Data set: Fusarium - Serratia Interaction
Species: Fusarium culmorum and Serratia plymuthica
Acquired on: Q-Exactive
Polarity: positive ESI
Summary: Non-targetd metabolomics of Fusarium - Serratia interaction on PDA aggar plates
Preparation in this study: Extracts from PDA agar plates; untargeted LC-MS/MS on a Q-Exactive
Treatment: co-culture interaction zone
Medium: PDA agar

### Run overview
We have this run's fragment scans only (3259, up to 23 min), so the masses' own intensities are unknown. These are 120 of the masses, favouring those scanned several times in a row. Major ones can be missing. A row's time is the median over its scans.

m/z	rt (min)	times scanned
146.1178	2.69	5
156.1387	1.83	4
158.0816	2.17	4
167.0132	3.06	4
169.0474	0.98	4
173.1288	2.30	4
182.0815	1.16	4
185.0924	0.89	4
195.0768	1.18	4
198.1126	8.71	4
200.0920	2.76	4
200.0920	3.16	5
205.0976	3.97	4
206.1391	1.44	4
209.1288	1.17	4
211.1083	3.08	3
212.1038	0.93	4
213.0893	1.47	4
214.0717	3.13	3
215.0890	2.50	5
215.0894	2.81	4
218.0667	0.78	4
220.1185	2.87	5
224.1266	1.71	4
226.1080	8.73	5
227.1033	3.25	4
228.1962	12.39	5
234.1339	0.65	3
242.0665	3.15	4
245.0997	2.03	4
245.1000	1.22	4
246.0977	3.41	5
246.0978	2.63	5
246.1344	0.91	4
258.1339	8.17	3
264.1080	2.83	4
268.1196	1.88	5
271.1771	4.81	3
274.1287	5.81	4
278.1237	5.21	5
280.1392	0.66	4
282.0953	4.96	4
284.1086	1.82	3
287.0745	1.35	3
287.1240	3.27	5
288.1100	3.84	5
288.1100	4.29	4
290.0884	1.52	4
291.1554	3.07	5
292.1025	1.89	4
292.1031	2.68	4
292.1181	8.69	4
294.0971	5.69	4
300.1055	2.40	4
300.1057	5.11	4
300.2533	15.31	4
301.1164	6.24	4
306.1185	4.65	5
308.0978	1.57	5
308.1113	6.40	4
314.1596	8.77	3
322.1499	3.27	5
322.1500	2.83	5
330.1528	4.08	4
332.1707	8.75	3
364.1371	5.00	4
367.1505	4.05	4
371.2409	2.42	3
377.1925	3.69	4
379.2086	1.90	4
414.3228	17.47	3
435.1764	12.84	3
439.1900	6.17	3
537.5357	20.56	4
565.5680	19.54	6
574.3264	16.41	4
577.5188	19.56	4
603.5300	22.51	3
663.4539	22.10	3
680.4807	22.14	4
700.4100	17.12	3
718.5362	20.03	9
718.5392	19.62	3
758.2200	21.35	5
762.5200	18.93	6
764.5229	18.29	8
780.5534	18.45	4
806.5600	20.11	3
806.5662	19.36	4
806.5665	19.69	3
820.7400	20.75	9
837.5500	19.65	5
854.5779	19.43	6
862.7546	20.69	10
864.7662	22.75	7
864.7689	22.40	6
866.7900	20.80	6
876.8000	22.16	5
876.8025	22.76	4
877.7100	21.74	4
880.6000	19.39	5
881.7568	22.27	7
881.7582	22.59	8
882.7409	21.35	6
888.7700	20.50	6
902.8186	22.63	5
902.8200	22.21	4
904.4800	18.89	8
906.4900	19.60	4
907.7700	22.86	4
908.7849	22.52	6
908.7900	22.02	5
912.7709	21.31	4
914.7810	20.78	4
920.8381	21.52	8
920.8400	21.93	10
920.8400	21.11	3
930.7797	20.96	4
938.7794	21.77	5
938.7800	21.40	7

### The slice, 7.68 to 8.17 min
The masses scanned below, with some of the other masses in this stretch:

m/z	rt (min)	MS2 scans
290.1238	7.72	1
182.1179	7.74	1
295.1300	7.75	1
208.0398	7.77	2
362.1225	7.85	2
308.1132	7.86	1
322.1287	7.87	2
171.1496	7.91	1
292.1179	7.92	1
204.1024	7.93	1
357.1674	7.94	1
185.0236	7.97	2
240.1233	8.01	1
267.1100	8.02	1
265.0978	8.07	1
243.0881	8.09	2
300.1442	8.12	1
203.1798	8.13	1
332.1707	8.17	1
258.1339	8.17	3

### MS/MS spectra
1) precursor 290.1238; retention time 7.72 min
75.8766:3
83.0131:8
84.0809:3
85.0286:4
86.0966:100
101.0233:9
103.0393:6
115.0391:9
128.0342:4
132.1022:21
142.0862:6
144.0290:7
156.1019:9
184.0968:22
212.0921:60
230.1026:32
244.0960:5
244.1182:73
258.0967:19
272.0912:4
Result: Ion C12H20NO7+, likely [M+H]+ of C12H19NO7; structure open. Estimated probability 0.97. Likely class: Carboxylic acids and derivatives.
Peak formulas, by exact mass: 83.0131 = C4H3O2+ | 86.0966 = C5H12N+ | 101.0233 = C4H5O3+ loss of C8H15NO4 | 103.0393 = C4H7O3+ loss of C8H13NO4 | 115.0391 = C5H7O3+ loss of C7H13NO4 | 128.0342 = C5H6NO3+ loss of C7H14O4 | 132.1022 = C6H14NO2+ loss of C6H6O5 | 142.0862 = C7H12NO2+ loss of C5H8O5 | 144.0290 = C5H6NO4+ loss of C7H14O3 | 156.1019 = C8H14NO2+ loss of C4H6O5 | 184.0968 = C9H14NO3+ loss of C3H6O4 | 212.0921 = C10H14NO4+ loss of C2H6O3 | 230.1026 = C10H16NO5+ loss of C2H4O2 | 244.1182 = C11H18NO5+ loss of CH2O2 | 258.0967 = C11H16NO6+ loss of CH4O

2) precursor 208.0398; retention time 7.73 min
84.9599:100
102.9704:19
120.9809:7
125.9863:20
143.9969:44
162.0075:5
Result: Likely calcium adduct ion: CaC7H10N3O2+. Estimated probability 0.80.

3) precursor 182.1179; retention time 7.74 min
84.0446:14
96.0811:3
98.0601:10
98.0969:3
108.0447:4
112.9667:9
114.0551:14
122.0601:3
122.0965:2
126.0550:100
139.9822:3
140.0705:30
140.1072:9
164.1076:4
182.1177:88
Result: Ion C10H16NO2+, likely [M+H]+ of C10H15NO2; structure open. Estimated probability 0.94.
Peak formulas, by exact mass: 84.0446 = C4H6NO+ loss of C6H10O | 98.0601 = C5H8NO+ loss of C5H8O | 114.0551 = C5H8NO2+ loss of C5H8 | 126.0550 = C6H8NO2+ loss of C4H8 | 140.0705 = C7H10NO2+ loss of C3H6 | 140.1072 = C8H14NO+ loss of C2H2O | 164.1076 = C10H14NO+ loss of H2O | 182.1177 = C10H16NO2+ (precursor)

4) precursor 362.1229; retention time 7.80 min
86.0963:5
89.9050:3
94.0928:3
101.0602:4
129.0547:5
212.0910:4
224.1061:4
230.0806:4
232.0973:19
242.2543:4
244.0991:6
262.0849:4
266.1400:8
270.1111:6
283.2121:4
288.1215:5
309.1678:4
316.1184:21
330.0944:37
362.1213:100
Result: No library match. No formula scored well. Precursor loses CH2O2 to 316.1184, C2H2O3 to 288.1215, C5H8O4 to 230.0806. Low-mass fragments fit 101.0602 C5H9O2+, 86.0963 C5H12N+.

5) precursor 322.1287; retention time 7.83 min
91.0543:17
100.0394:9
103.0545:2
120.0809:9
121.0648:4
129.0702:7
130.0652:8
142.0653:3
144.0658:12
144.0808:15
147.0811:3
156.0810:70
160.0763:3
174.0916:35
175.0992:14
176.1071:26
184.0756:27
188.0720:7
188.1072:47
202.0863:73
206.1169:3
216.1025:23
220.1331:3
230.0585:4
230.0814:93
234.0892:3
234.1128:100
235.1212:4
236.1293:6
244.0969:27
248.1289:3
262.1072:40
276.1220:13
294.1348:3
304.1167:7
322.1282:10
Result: Ion C16H20NO6+, likely [M+H]+ of C16H19NO6; structure open. Estimated probability 0.94. Likely class: Carboxylic acids and derivatives.
Peak formulas, by exact mass: 91.0543 = C7H7+ | 100.0394 = C4H6NO2+ | 120.0809 = C8H10N+ | 121.0648 = C8H9O+ | 129.0702 = C10H9+ loss of C6H11NO6 | 130.0652 = C9H8N+ loss of C7H12O6 | 144.0658 = C6H10NO3+ loss of C10H10O3 | 144.0808 = C10H10N+ loss of C6H10O6 | 156.0810 = C11H10N+ loss of C5H10O6 | 174.0916 = C11H12NO+ loss of C5H8O5 | 175.0992 = C11H13NO+• | 176.1071 = C11H14NO+ loss of C5H6O5 | 184.0756 = C12H10NO+ loss of C4H10O5 | 188.0720 = C11H10NO2+ loss of C5H10O4 | 188.1072 = C12H14NO+ loss of C4H6O5 | 202.0863 = C12H12NO2+ loss of C4H8O4 | 216.1025 = C13H14NO2+ loss of C3H6O4 | 230.0814 = C13H12NO3+ loss of C3H8O3 | 234.1128 = C13H16NO3+ loss of C3H4O3 | 236.1293 = C13H18NO3+ loss of C3H2O3 | 244.0969 = C14H14NO3+ loss of C2H6O3 | 262.1072 = C14H16NO4+ loss of C2H4O2 | 276.1220 = C15H18NO4+ loss of CH2O2 | 304.1167 = C16H18NO5+ loss of H2O | 322.1282 = C16H20NO6+ (precursor)

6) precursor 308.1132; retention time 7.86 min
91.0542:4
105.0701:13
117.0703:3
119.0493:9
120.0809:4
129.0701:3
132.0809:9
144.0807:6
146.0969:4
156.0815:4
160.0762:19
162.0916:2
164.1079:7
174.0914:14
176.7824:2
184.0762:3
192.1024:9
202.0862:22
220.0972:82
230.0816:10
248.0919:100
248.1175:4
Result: The ion is C15H18NO6+. Estimated probability 1.00. Likely class: Carboxylic acids and derivatives.
Peak formulas, by exact mass: 91.0542 = C7H7+ | 105.0701 = C8H9+ | 119.0493 = C8H7O+ loss of C7H11NO5 | 120.0809 = C8H10N+ loss of C7H8O6 | 132.0809 = C9H10N+ loss of C6H8O6 | 144.0807 = C10H10N+ loss of C5H8O6 | 156.0815 = C11H10N+ loss of C4H8O6 | 160.0762 = C10H10NO+ loss of C5H8O5 | 164.1079 = C10H14NO+ loss of C5H4O5 | 174.0914 = C11H12NO+ loss of C4H6O5 | 192.1024 = C11H14NO2+ loss of C4H4O4 | 202.0862 = C12H12NO2+ loss of C3H6O4 | 220.0972 = C12H14NO3+ loss of C3H4O3 | 230.0816 = C13H12NO3+ loss of C2H6O3 | 248.0919 = C13H14NO4+ loss of C2H4O2

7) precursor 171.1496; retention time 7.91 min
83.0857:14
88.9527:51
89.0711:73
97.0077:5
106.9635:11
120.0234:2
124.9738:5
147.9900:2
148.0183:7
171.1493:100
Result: Ion C9H19N2O+, likely [M+H]+ of C9H18N2O; structure open. Estimated probability 0.82.
Peak formulas, by exact mass: 83.0857 = C6H11+ loss of C3H8N2O | 89.0711 = C3H9N2O+ loss of C6H10 | 171.1493 = C9H19N2O+ (precursor)

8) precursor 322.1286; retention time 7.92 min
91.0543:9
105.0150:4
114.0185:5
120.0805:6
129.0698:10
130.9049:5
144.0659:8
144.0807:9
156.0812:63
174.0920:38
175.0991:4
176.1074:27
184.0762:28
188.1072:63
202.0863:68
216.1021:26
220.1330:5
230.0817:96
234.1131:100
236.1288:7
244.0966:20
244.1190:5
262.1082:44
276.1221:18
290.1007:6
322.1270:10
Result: Ion C16H20NO6+, likely [M+H]+ of C16H19NO6; structure open. Estimated probability 0.94. Likely class: Carboxylic acids and derivatives.
Peak formulas, by exact mass: 91.0543 = C7H7+ | 114.0185 = C4H4NO3+ | 120.0805 = C8H10N+ | 129.0698 = C10H9+ loss of C6H11NO6 | 144.0659 = C6H10NO3+ loss of C10H10O3 | 144.0807 = C10H10N+ loss of C6H10O6 | 156.0812 = C11H10N+ loss of C5H10O6 | 174.0920 = C11H12NO+ loss of C5H8O5 | 176.1074 = C11H14NO+ loss of C5H6O5 | 184.0762 = C12H10NO+ loss of C4H10O5 | 188.1072 = C12H14NO+ loss of C4H6O5 | 202.0863 = C12H12NO2+ loss of C4H8O4 | 216.1021 = C13H14NO2+ loss of C3H6O4 | 220.1330 = C13H18NO2+ loss of C3H2O4 | 230.0817 = C13H12NO3+ loss of C3H8O3 | 234.1131 = C13H16NO3+ loss of C3H4O3 | 236.1288 = C13H18NO3+ loss of C3H2O3 | 244.0966 = C14H14NO3+ loss of C2H6O3 | 262.1082 = C14H16NO4+ loss of C2H4O2 | 276.1221 = C15H18NO4+ loss of CH2O2 | 322.1270 = C16H20NO6+ (precursor)

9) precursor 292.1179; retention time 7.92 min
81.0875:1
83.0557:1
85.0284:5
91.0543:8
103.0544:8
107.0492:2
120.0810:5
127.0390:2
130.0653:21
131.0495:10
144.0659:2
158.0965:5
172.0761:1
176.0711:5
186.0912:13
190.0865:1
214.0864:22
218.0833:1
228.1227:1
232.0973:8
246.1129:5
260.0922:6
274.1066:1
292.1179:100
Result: The ion is C15H18NO5+. Estimated probability 1.00. Likely class: Carboxylic acids and derivatives.
Peak formulas, by exact mass: 85.0284 = C4H5O2+ | 91.0543 = C7H7+ | 103.0544 = C8H7+ loss of C7H11NO5 | 107.0492 = C7H7O+ loss of C8H11NO4 | 120.0810 = C8H10N+ loss of C7H8O5 | 127.0390 = C6H7O3+ loss of C9H11NO2 | 130.0653 = C9H8N+ loss of C6H10O5 | 131.0495 = C9H7O+ loss of C6H11NO4 | 144.0659 = C6H10NO3+ loss of C9H8O2 | 158.0965 = C11H12N+ loss of C4H6O5 | 172.0761 = C11H10NO+ loss of C4H8O4 | 176.0711 = C10H10NO2+ loss of C5H8O3 | 186.0912 = C12H12NO+ loss of C3H6O4 | 190.0865 = C11H12NO2+ loss of C4H6O3 | 214.0864 = C13H12NO2+ loss of C2H6O3 | 232.0973 = C13H14NO3+ loss of C2H4O2 | 246.1129 = C14H16NO3+ loss of CH2O2 | 260.0922 = C14H14NO4+ loss of CH4O | 274.1066 = C15H16NO4+ loss of H2O | 292.1179 = C15H18NO5+ (precursor)

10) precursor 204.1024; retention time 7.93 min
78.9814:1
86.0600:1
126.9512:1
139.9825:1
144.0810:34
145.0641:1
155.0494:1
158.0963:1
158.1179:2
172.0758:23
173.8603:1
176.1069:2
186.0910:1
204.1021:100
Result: The ion is C12H14NO2+. Estimated probability 1.00.
Peak formulas, by exact mass: 144.0810 = C10H10N+ loss of C2H4O2 | 172.0758 = C11H10NO+ loss of CH4O | 176.1069 = C11H14NO+ loss of CO | 204.1021 = C12H14NO2+ (precursor)

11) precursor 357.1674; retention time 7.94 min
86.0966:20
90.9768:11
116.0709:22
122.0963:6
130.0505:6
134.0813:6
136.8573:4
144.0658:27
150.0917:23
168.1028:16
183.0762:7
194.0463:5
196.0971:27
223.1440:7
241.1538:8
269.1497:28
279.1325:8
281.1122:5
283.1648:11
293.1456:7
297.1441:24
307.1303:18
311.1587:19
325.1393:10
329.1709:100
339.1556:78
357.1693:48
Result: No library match. Tentative formulas, best first: C16H25N2O7+, score 0.58. Top candidate: [M+H]+ of C16H24N2O7. Assuming C16H25N2O7+: peaks explained: 339.1556 C16H23N2O6+, 329.1709 C15H25N2O6+, 325.1393 C15H21N2O6+, 311.1587 C15H23N2O5+, 307.1303 C15H19N2O5+, 297.1441 C14H21N2O5+, 283.1648 C14H23N2O4+, 281.1122 C13H17N2O5+, 269.1497 C13H21N2O4+, 241.1538 C12H21N2O3+, 223.1440 C12H19N2O2+, 196.0971 C10H14NO3+, 194.0463 C9H8NO4+, 183.0762 C8H11N2O3+, 168.1028 C9H14NO2+, 150.0917 C9H12NO+, 144.0658 C6H10NO3+, 134.0813 C5H12NO3+, 130.0505 C5H8NO3+, 122.0963 C8H12N+, 116.0709 C5H10NO2+, 86.0966 C5H12N+. Precursor loses H2O to 339.1556.

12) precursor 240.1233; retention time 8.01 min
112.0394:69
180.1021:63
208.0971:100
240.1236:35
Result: Tentative composition C12H18NO4+. Estimated probability 0.88.
Peak formulas, by exact mass: 112.0394 = C5H6NO2+ loss of C7H12O2 | 180.1021 = C10H14NO2+ loss of C2H4O2 | 208.0971 = C11H14NO3+ loss of CH4O | 240.1236 = C12H18NO4+ (precursor)

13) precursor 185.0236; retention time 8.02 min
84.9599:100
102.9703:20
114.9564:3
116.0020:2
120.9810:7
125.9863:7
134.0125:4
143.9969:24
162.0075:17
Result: Likely calcium adduct ion: CaC5H9N2O3+. Estimated probability 0.93.

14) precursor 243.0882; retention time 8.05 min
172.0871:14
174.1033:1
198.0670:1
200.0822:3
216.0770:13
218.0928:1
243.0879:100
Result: [M+H]+ of C12H10N4O2: lumichrome, Cc1cc2nc3[nH]c(=O)[nH]c(=O)c3nc2cc1C. Estimated probability 0.95. Likely class: Pteridines and derivatives.
Ranked candidates for C12H10N4O2 [M+H]+: lumichrome, Cc1cc2nc3[nH]c(=O)[nH]c(=O)c3nc2cc1C, p=0.95 | other, p=0.05
Peak formulas, by exact mass: 172.0871 = C10H10N3+ loss of C2HNO2 | 198.0670 = C11H8N3O+ loss of CH3NO | 200.0822 = C11H10N3O+ loss of HNCO | 216.0770 = C11H10N3O2+ loss of HCN | 243.0879 = C12H11N4O2+ (precursor)

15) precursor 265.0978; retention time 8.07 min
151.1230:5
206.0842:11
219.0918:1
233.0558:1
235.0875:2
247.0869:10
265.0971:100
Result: Ion C16H13N2O2+, likely [M+H]+ of C16H12N2O2; structure open. Estimated probability 0.95.
Ranked candidates for C16H12N2O2 [M+H]+: [2-(9H-pyrido[3,4-b]indol-1-yl)furan-3-yl]methanol, OCc1ccoc1-c1nccc2c1[nH]c1ccccc12, p=0.22 | Perlolyrine, OCc1ccc(-c2nccc3c2[nH]c2ccccc23)o1, p=0.22 | OCc1ccc(-c2nccc3[nH]c4ccccc4c23)o1, p=0.06 | other, p=0.50
Peak formulas, by exact mass: 206.0842 = C14H10N2+• | 219.0918 = C15H11N2+ loss of CH2O2 | 235.0875 = C15H11N2O+ loss of CH2O | 247.0869 = C16H11N2O+ loss of H2O | 265.0971 = C16H13N2O2+ (precursor)

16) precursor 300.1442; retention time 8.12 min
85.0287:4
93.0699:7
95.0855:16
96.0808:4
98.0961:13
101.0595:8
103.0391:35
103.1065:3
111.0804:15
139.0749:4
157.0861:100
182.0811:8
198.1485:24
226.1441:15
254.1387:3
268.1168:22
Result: The ion is C14H22NO6+. Estimated probability 0.98.
Peak formulas, by exact mass: 93.0699 = C7H9+ | 95.0855 = C7H11+ | 96.0808 = C6H10N+ | 98.0961 = C6H12N+ | 101.0595 = C5H9O2+ loss of C9H13NO4 | 103.0391 = C4H7O3+ loss of C10H15NO3 | 111.0804 = C7H11O+ loss of C7H11NO5 | 139.0749 = C8H11O2+ loss of C6H11NO4 | 157.0861 = C8H13O3+ loss of C6H9NO3 | 182.0811 = C9H12NO3+ loss of C5H10O3 | 198.1485 = C11H20NO2+ loss of C3H2O4 | 226.1441 = C12H20NO3+ loss of C2H2O3 | 268.1168 = C13H18NO5+ loss of CH4O

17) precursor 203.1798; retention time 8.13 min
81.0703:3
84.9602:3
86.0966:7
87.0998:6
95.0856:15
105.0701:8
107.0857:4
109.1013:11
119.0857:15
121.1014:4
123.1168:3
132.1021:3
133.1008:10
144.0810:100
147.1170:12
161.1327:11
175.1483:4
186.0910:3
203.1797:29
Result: The ion is C15H23+. Some main peaks are unassigned, so the spectrum may be mixed.

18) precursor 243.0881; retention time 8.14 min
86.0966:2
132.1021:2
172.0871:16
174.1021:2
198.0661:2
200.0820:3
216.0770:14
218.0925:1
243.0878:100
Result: [M+H]+ of C12H10N4O2: lumichrome, Cc1cc2nc3[nH]c(=O)[nH]c(=O)c3nc2cc1C. Estimated probability 0.95. Likely class: Pteridines and derivatives.
Ranked candidates for C12H10N4O2 [M+H]+: lumichrome, Cc1cc2nc3[nH]c(=O)[nH]c(=O)c3nc2cc1C, p=0.95 | other, p=0.05
Peak formulas, by exact mass: 172.0871 = C10H10N3+ loss of C2HNO2 | 198.0661 = C11H8N3O+ loss of CH3NO | 200.0820 = C11H10N3O+ loss of HNCO | 216.0770 = C11H10N3O2+ loss of HCN | 243.0878 = C12H11N4O2+ (precursor)

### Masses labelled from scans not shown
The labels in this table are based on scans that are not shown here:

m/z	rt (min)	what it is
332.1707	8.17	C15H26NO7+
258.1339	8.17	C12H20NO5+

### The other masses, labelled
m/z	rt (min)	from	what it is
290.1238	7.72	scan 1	probably C12H19NO7 [M+H]+
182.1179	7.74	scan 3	probably C10H15NO2 [M+H]+
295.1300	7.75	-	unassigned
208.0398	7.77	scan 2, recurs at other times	probably a calcium adduct ion (perhaps background, or a peak's tail)
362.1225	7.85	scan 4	unassigned
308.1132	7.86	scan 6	C15H18NO6+
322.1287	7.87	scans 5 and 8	probably C16H19NO6 [M+H]+
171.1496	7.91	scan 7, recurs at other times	probably C9H18N2O [M+H]+ (perhaps background, or a peak's tail)
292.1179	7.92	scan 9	C15H18NO5+
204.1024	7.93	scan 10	C12H14NO2+
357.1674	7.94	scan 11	unassigned
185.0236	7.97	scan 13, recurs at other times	probably a calcium adduct ion (perhaps background, or a peak's tail)
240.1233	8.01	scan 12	tentatively C12H18NO4+
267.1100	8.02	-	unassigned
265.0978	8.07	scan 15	probably C16H12N2O2 [M+H]+
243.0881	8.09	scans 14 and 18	lumichrome, C12H10N4O2 [M+H]+
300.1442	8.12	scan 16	C14H22NO6+
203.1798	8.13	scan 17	probably C15H23+ (the spectrum may be mixed)